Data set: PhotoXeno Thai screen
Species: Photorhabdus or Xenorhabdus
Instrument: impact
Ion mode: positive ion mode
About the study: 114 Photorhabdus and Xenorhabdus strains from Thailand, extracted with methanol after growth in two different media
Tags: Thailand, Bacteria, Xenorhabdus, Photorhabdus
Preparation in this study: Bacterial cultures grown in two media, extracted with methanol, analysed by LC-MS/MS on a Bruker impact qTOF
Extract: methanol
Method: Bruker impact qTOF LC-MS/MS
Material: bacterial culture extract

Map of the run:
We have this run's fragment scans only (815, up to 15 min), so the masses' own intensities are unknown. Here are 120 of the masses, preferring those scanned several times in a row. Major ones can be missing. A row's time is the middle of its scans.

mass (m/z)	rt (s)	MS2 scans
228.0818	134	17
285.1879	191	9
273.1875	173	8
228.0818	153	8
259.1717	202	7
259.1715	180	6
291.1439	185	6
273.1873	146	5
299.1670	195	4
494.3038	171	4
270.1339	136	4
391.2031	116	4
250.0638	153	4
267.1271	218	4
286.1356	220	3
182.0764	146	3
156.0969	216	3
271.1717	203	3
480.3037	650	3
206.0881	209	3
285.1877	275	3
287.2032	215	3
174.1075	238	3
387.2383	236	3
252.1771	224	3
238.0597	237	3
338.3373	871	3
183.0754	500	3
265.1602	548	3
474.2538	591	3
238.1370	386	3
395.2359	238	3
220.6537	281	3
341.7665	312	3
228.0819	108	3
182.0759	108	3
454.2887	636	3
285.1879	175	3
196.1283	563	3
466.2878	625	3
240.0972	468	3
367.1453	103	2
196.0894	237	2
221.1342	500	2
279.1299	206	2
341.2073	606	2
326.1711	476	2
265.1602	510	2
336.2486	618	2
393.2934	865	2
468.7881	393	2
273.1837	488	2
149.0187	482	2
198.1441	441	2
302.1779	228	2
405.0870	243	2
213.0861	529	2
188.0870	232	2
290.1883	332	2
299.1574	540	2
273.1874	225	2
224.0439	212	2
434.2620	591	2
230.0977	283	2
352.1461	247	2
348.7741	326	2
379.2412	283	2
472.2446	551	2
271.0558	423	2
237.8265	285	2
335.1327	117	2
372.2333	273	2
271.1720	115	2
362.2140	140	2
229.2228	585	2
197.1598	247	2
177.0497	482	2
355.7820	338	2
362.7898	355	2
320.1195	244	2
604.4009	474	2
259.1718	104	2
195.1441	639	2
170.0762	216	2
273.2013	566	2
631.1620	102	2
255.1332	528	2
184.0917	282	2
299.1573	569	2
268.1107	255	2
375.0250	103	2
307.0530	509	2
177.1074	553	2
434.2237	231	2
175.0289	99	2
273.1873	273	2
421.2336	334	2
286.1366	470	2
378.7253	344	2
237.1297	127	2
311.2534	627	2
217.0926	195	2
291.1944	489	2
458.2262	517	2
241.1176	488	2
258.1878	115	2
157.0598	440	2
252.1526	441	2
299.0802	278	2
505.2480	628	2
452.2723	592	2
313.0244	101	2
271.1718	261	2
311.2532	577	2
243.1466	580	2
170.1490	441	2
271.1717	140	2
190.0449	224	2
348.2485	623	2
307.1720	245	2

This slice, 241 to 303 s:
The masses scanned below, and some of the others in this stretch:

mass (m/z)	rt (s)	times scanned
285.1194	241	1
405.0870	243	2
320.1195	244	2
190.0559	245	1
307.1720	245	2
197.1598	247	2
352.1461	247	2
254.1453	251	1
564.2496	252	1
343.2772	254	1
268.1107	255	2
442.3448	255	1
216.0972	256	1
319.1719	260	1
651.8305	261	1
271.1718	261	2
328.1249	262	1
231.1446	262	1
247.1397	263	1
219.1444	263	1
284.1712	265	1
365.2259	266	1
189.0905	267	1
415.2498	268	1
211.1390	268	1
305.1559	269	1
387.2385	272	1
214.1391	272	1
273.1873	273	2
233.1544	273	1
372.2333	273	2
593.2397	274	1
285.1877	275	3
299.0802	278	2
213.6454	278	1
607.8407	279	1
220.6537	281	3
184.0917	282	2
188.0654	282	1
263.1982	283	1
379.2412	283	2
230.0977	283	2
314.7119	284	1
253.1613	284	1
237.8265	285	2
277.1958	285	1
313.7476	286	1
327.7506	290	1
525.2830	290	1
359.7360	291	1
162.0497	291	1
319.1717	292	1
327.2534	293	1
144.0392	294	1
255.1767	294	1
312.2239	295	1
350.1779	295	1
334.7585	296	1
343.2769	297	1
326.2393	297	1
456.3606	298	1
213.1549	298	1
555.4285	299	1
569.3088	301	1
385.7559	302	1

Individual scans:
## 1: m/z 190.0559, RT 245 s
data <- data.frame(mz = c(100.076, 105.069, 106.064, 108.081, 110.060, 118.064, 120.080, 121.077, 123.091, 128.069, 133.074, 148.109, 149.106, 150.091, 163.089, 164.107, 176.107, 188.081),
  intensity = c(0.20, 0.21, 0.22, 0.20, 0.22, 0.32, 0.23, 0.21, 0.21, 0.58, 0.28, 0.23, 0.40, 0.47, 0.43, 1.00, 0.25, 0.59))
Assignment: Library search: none. No confident formula.

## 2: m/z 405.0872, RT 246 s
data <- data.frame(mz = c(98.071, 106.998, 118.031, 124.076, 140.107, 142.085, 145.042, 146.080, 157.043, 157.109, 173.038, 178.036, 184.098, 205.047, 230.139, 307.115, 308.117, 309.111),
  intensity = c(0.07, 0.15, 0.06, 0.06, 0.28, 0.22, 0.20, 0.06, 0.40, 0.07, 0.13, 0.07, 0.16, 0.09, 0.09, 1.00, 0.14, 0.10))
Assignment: [M+H]+ of C12H25N2O7PS2, probably CSSCCNC(=O)CCNC(=O)C(O)C(C)(C)COP(=O)(O)O.
Peak assignments:
118.031 C4H8NOS+
124.076 C7H10NO+
140.107 C8H14NO+
142.085 C7H12NO2+
146.080 C6H12NO3+
184.098 C9H14NO3+
230.139 C11H20NO4+ (loss of CH6NO3PS2)
307.115 C12H23N2O3S2+ (loss of H3PO4)
Ranked candidates for C12H25N2O7PS2 [M+H]+:
CSSCCNC(=O)CCNC(=O)C(O)C(C)(C)COP(=O)(O)O (0.71)
something else (0.29)

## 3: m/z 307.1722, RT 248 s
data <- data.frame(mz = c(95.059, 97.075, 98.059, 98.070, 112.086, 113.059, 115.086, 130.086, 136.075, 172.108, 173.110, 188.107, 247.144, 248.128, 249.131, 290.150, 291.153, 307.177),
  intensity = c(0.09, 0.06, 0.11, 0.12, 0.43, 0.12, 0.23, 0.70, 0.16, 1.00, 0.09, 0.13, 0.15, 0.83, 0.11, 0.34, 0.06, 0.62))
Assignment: Tentatively COC(=O)C(CCCN=C(N)N)NC(=O)Cc1ccccc1 (C15H22N4O3, [M+H]+). Class: Carboxylic acids and derivatives.
Peak assignments:
95.059 C5H7N2+
97.075 C5H9N2+
98.059 C5H8NO+
98.070 C4H8N3+
112.086 C5H10N3+ (loss of C10H13NO3)
113.059 C6H9O2+ (loss of C9H14N4O)
115.086 C5H11N2O+ (loss of C10H12N2O2)
130.086 C6H12NO2+ (loss of C9H11N3O)
136.075 C8H10NO+ (loss of C7H13N3O2)
172.108 C7H14N3O2+ (loss of C8H9NO)
188.107 C12H14NO+ (loss of C3H9N3O2)
247.144 C14H19N2O2+ (loss of CH4N2O)
248.128 C14H18NO3+ (loss of CH5N3)
290.150 C15H20N3O3+ (loss of NH3)
307.177 precursor
Ranked candidates for C15H22N4O3 [M+H]+:
COC(=O)C(CCCN=C(N)N)NC(=O)Cc1ccccc1 (0.57)
something else (0.43)

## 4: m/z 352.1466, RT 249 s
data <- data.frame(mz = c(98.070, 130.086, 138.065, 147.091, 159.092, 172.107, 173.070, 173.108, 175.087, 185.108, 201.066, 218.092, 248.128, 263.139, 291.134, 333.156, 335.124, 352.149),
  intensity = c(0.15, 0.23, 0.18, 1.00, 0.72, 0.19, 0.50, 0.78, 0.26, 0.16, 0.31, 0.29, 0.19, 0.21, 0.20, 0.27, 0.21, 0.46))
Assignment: Tentatively Cc1cc2nc(C(N)=O)c(=O)n(CC(O)C(O)C(O)CO)c2cc1C (C16H21N3O6, [M+H]+).
Peak assignments:
98.070 C4H8N3+
130.086 C6H12NO2+
138.065 C6H8N3O+
147.091 C9H11N2+
159.092 C10H11N2+ (loss of C6H11NO6)
172.107 C7H14N3O2+ (loss of C9H8O4)
173.070 C10H9N2O+ (loss of C6H13NO5)
173.108 C11H13N2+ (loss of C5H9NO6)
175.087 C10H11N2O+ (loss of C6H11NO5)
185.108 C12H13N2+ (loss of C4H9NO6)
201.066 C11H9N2O2+ (loss of C5H13NO4)
218.092 C11H12N3O2+ (loss of C5H10O4)
248.128 C14H18NO3+ (loss of C2H4N2O3)
263.139 C14H19N2O3+ (loss of C2H3NO3)
291.134 C15H19N2O4+ (loss of CH3NO2)
335.124 C16H19N2O6+ (loss of NH3)
352.149 precursor
Ranked candidates for C16H21N3O6 [M+H]+:
Cc1cc2nc(C(N)=O)c(=O)n(CC(O)C(O)C(O)CO)c2cc1C (0.57)
Cc1ccc2nc(C(N)=O)c(=O)n(CC(O)C(O)C(O)CO)c2c1C (0.08)
something else (0.35)

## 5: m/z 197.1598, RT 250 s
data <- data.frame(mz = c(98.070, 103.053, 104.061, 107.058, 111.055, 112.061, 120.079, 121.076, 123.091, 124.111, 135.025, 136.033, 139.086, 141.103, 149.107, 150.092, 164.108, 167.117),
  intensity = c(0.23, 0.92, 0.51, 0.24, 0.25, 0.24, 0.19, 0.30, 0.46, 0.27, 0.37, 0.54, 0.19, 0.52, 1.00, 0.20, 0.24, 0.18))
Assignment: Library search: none. No confident formula.

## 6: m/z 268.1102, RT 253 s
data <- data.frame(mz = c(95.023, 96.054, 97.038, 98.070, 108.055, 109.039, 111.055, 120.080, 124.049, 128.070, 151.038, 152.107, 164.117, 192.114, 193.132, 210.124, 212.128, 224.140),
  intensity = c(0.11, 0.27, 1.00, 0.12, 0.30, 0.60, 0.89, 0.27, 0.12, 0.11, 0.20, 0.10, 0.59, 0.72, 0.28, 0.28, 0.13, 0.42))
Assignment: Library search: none. Ranked ion formulas (unconfirmed): C12H18N3O2S+, score 0.72. The first would be C12H17N3O2S as [M+H]+. Assuming C12H18N3O2S+: peaks explained: 224.140 C11H18N3O2+, 210.124 C10H16N3O2+, 193.132 C11H17N2O+, 164.117 C9H14N3+, 152.107 C9H14NO+, 128.070 C6H10NO2+, 124.049 C5H6N3O+, 120.080 C8H10N+, 111.055 C5H7N2O+, 109.039 C5H5N2O+, 108.055 C5H6N3+, 98.070 C4H8N3+, 97.038 C4H5N2O+, 96.054 C4H6N3+, 95.023 C4H3N2O+.

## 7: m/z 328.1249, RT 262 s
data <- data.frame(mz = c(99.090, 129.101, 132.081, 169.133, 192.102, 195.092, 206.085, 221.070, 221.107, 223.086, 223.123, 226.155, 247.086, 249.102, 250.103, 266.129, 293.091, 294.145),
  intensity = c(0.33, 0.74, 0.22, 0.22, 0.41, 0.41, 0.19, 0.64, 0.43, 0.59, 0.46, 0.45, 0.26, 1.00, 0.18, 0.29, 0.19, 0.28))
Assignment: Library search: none. No confident formula. Precursor loses H2O + NH3 to 293.091. By mass alone: 99.090 C5H11N2+.

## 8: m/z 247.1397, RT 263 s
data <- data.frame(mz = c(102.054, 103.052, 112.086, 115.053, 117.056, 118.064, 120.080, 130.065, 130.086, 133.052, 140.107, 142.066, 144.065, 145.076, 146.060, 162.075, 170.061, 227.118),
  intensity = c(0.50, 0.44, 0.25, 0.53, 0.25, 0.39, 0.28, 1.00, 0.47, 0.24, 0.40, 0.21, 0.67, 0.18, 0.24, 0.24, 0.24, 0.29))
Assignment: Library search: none. No confident formula. By mass alone: 102.054 C4H8NO2+.

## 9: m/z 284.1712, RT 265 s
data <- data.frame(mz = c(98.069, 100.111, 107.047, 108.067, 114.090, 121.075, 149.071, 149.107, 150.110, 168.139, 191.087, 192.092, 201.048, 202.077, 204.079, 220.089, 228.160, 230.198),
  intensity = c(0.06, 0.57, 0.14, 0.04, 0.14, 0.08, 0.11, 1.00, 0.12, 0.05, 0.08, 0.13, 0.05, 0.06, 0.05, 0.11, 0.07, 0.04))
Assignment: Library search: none. No confident formula. By mass alone: 100.111 C6H14N+.

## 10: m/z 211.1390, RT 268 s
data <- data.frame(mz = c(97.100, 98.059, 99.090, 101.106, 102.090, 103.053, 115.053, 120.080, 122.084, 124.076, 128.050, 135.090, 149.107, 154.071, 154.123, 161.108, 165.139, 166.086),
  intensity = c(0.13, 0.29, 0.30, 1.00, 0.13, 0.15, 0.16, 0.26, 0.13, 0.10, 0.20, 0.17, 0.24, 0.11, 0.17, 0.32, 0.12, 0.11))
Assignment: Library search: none. No confident formula. By mass alone: 101.106 C5H13N2+, 99.090 C5H11N2+, 97.100 C7H13+.

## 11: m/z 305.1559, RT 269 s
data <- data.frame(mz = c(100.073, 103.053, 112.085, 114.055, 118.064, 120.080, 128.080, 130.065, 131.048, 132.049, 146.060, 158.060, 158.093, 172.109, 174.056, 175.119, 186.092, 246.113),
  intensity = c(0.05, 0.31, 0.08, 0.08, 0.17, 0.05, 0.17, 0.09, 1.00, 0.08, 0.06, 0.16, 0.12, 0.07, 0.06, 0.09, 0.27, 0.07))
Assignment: Best ion formula, uncertain: C15H21N4O3+. A better scan would help confirm this.
Peak assignments:
103.053 C8H7+
112.085 C5H10N3+ (loss of C10H11NO3)
114.055 C5H8NO2+ (loss of C10H13N3O)
118.064 C8H8N+ (loss of C7H13N3O3)
120.080 C8H10N+ (loss of C7H11N3O3)
128.080 C5H10N3O+ (loss of C10H11NO2)
130.065 C9H8N+ (loss of C6H13N3O3)
131.048 C9H7O+ (loss of C6H14N4O2)
146.060 C9H8NO+ (loss of C6H13N3O2)
158.060 C10H8NO+ (loss of C5H13N3O2)
174.056 C10H8NO2+ (loss of C5H13N3O)
175.119 C6H15N4O2+ (loss of C9H6O)
186.092 C12H12NO+ (loss of C3H9N3O2)
246.113 C14H16NO3+ (loss of CH5N3)
Ranked candidates for C15H20N4O3 [M+H]+:
N=C(N)NCCCC(NC(=O)C=Cc1ccccc1)C(=O)O (0.33)
something else (0.67)

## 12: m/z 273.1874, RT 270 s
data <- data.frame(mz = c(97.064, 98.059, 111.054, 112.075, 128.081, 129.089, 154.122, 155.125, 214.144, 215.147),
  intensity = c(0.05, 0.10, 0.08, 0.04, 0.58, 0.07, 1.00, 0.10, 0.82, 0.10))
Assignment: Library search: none. Ranked ion formulas (unconfirmed): C12H25N4O3+, score 0.10.

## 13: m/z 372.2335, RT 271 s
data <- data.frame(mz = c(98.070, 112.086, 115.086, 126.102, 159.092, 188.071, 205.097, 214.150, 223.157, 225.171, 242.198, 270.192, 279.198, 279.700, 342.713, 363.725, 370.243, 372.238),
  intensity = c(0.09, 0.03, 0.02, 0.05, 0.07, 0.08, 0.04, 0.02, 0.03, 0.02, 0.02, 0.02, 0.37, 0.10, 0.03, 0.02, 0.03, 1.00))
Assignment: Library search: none. Ranked ion formulas (unconfirmed): C18H34N3O3S+, score 0.10. By mass alone: 115.086 C5H11N2O+.

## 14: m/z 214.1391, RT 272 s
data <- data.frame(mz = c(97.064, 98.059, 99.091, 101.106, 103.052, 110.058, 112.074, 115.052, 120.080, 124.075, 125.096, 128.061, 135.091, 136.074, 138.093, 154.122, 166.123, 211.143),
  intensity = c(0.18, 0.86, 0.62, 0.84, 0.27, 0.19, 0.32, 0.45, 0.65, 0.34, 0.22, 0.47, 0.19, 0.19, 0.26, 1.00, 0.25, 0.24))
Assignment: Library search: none. No confident formula.

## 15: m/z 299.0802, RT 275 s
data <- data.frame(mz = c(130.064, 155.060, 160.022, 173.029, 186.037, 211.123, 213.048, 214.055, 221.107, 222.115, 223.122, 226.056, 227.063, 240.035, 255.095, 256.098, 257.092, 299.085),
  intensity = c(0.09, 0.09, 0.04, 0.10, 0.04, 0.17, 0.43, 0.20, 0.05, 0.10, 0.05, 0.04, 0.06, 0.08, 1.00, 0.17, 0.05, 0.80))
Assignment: Best ion formula, uncertain: C16H15N2O2S+.
Peak assignments:
130.064 C9H8N+ (loss of C7H7NO2S)
155.060 C10H7N2+ (loss of C6H8O2S)
160.022 C9H6NS+ (loss of C7H9NO2)
186.037 C11H8NS+ (loss of C5H7NO2)
211.123 C14H15N2+ (loss of C2O2S)
213.048 C12H9N2S+ (loss of C4H6O2)
221.107 C15H13N2+ (loss of CH2O2S)
223.122 C15H15N2+ (loss of CO2S)
227.063 C13H11N2S+ (loss of C3H4O2)
255.095 C15H15N2S+ (loss of CO2)
299.085 precursor

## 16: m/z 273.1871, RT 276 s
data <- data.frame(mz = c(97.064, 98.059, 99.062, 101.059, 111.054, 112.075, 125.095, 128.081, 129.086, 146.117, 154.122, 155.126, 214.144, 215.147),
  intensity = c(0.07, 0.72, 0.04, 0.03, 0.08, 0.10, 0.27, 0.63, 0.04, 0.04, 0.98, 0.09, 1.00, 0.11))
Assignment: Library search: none. Ranked ion formulas (unconfirmed): C12H25N4O3+, score 0.10.

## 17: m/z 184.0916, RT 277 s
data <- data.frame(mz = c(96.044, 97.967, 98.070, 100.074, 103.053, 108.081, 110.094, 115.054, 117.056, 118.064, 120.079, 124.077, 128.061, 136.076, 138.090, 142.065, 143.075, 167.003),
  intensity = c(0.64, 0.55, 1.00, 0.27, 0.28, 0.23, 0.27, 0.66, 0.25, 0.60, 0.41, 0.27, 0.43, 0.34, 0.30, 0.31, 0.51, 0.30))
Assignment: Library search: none. No confident formula. By mass alone: 108.081 C7H10N+.

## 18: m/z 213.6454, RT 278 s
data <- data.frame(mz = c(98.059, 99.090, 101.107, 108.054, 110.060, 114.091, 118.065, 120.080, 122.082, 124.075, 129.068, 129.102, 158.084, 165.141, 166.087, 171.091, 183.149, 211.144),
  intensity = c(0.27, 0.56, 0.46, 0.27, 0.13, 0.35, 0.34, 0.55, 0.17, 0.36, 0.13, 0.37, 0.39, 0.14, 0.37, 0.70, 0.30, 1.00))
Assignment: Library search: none. No confident formula.

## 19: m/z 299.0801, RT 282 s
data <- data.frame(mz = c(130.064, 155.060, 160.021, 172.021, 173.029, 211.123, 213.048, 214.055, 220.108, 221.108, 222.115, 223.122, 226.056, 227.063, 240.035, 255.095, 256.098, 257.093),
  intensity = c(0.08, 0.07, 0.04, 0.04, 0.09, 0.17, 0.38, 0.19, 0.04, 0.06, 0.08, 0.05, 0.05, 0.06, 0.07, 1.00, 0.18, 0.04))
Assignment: Best ion formula, uncertain: C16H15N2O2S+.
Peak assignments:
130.064 C9H8N+ (loss of C7H7NO2S)
155.060 C10H7N2+ (loss of C6H8O2S)
211.123 C14H15N2+ (loss of C2O2S)
213.048 C12H9N2S+ (loss of C4H6O2)
221.108 C15H13N2+ (loss of CH2O2S)
223.122 C15H15N2+ (loss of CO2S)
227.063 C13H11N2S+ (loss of C3H4O2)
255.095 C15H15N2S+ (loss of CO2)

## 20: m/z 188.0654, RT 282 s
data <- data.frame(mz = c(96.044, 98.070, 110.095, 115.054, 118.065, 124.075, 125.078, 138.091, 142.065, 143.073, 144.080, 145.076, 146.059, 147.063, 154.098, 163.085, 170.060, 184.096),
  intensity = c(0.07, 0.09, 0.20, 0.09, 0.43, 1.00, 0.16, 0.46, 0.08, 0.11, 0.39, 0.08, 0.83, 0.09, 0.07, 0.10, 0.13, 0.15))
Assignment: Best ion formula, uncertain: C9H11NNaO2+. This ion alone may not settle the call.
Peak assignments:
96.044 C5H6NO+ (loss of C4H5NaO)
115.054 C9H7+
118.065 C8H8N+ (loss of CH3NaO2)
124.075 C7H10NO+ (loss of C2HNaO)
146.059 C9H8NO+

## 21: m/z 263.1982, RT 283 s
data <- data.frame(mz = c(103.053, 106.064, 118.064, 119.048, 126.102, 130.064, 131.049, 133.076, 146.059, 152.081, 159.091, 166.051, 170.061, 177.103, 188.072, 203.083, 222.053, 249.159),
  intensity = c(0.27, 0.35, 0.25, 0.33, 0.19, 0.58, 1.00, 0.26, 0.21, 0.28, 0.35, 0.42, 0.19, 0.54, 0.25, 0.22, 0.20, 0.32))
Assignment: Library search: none. No confident formula.

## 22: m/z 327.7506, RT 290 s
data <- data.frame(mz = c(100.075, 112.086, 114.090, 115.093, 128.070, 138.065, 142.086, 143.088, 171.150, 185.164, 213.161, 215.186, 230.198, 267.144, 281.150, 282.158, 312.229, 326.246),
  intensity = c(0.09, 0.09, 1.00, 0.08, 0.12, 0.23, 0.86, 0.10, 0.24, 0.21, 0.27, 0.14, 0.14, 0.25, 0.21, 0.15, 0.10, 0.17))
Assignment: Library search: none. No confident formula.

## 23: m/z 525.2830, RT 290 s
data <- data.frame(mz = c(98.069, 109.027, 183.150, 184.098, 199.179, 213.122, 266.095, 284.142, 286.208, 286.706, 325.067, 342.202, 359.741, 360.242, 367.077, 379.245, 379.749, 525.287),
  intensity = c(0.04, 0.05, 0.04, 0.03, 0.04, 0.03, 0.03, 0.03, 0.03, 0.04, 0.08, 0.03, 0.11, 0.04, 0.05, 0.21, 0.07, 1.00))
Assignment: Best ion formula, uncertain: C22H46NaO12+. This ion alone may not settle the call.

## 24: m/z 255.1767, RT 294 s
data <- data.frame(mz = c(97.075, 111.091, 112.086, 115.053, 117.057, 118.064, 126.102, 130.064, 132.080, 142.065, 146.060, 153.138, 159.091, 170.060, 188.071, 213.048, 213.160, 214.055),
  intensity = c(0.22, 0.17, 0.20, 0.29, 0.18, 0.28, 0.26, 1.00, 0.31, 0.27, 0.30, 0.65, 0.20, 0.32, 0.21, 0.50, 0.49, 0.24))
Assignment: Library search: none. No confident formula.

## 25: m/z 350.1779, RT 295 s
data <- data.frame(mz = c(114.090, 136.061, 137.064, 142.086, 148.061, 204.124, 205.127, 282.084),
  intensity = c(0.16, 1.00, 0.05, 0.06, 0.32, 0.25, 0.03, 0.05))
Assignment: C16H24N5O4+; most likely C16H23N5O4 as [M+H]+. No structure assigned.
Peak assignments:
114.090 C6H12NO+
142.086 C7H12NO2+
204.124 C10H14N5+ (loss of C6H10O4)
Ranked candidates for C16H23N5O4 [M+H]+:
CC(C)=CCNc1ncnc2c1ncn2C1OC(C)C(O)C(O)C1O (in silico) (0.11)
something else (0.89)

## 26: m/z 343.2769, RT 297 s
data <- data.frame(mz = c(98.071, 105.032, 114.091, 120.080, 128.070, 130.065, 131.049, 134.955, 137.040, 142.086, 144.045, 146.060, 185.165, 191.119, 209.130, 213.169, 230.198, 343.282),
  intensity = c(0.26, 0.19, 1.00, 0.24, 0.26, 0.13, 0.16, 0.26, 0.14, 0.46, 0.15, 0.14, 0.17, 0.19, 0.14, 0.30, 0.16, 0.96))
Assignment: Best ion formula, uncertain: C16H35N6O2+. A better scan would help confirm this.
Peak assignments:
98.071 C4H8N3+
105.032 C7H5O+
114.091 C6H12NO+
120.080 C8H10N+
128.070 C6H10NO2+
130.065 C9H8N+
131.049 C9H7O+
142.086 C7H12NO2+
144.045 C9H6NO+
146.060 C9H8NO+
185.165 C10H21N2O+ (loss of C6H14N4O)
213.169 C10H21N4O+ (loss of C6H14N2O)
230.198 C10H24N5O+ (loss of C6H11NO)
343.282 precursor

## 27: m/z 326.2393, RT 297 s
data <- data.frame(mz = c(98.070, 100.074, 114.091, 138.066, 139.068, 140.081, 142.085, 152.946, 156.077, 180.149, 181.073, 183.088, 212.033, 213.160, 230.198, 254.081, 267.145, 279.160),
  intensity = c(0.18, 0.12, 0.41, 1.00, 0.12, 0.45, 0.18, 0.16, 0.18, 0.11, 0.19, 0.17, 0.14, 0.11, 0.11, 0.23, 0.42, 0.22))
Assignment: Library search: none. No confident formula.

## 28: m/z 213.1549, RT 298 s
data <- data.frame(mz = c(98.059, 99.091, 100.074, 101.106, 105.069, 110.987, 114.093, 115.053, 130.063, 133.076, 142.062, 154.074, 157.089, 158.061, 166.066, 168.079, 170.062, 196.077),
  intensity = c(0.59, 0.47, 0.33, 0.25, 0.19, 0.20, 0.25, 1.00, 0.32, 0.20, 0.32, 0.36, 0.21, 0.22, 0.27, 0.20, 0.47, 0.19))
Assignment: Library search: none. No confident formula. By mass alone: 101.106 C5H13N2+.

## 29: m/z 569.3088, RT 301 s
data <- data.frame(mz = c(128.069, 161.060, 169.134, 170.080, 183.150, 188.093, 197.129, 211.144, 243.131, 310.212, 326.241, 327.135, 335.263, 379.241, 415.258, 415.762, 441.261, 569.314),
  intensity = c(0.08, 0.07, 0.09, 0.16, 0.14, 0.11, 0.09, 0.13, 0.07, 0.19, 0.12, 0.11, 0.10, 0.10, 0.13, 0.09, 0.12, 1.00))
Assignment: Best ion formula, uncertain: C24H50NaO13+. This ion alone may not settle the call.

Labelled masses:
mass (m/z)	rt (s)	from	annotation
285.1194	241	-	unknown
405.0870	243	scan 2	likely CSSCCNC(=O)CCNC(=O)C(O)C(C)(C)COP(=O)(O)O, C12H25N2O7PS2 [M+H]+
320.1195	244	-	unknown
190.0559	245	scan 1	unknown
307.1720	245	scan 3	tentatively COC(=O)C(CCCN=C(N)N)NC(=O)Cc1ccccc1, C15H22N4O3 [M+H]+
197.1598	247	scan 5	unknown
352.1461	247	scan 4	tentatively Cc1cc2nc(C(N)=O)c(=O)n(CC(O)C(O)C(O)CO)c2cc1C, C16H21N3O6 [M+H]+
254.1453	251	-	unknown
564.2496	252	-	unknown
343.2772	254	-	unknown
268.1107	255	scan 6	unknown
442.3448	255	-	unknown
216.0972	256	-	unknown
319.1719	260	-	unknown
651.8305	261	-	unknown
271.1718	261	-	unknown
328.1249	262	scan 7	unknown
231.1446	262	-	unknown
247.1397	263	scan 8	unknown
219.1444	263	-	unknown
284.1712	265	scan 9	unknown
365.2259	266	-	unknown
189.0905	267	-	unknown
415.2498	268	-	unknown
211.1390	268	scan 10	unknown
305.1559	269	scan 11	tentatively C15H21N4O3+
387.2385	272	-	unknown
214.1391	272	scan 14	unknown
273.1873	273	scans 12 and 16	unknown
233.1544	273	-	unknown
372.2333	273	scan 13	unknown
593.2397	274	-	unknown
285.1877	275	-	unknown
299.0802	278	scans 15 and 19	tentatively C16H15N2O2S+
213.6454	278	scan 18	unknown
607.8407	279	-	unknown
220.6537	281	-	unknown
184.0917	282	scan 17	unknown
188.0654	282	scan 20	tentatively C9H11NNaO2+
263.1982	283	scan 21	unknown
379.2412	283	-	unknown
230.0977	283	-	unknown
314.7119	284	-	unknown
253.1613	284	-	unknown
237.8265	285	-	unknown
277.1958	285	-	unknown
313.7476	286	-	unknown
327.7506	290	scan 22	unknown
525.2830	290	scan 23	tentatively C22H46NaO12+
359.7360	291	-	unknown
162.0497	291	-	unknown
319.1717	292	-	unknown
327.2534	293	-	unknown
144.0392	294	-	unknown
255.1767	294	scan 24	unknown
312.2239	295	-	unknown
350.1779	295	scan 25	probably C16H23N5O4 [M+H]+
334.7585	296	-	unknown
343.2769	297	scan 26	tentatively C16H35N6O2+
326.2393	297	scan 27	unknown
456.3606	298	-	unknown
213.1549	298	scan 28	unknown
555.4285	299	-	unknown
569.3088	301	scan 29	tentatively C24H50NaO13+
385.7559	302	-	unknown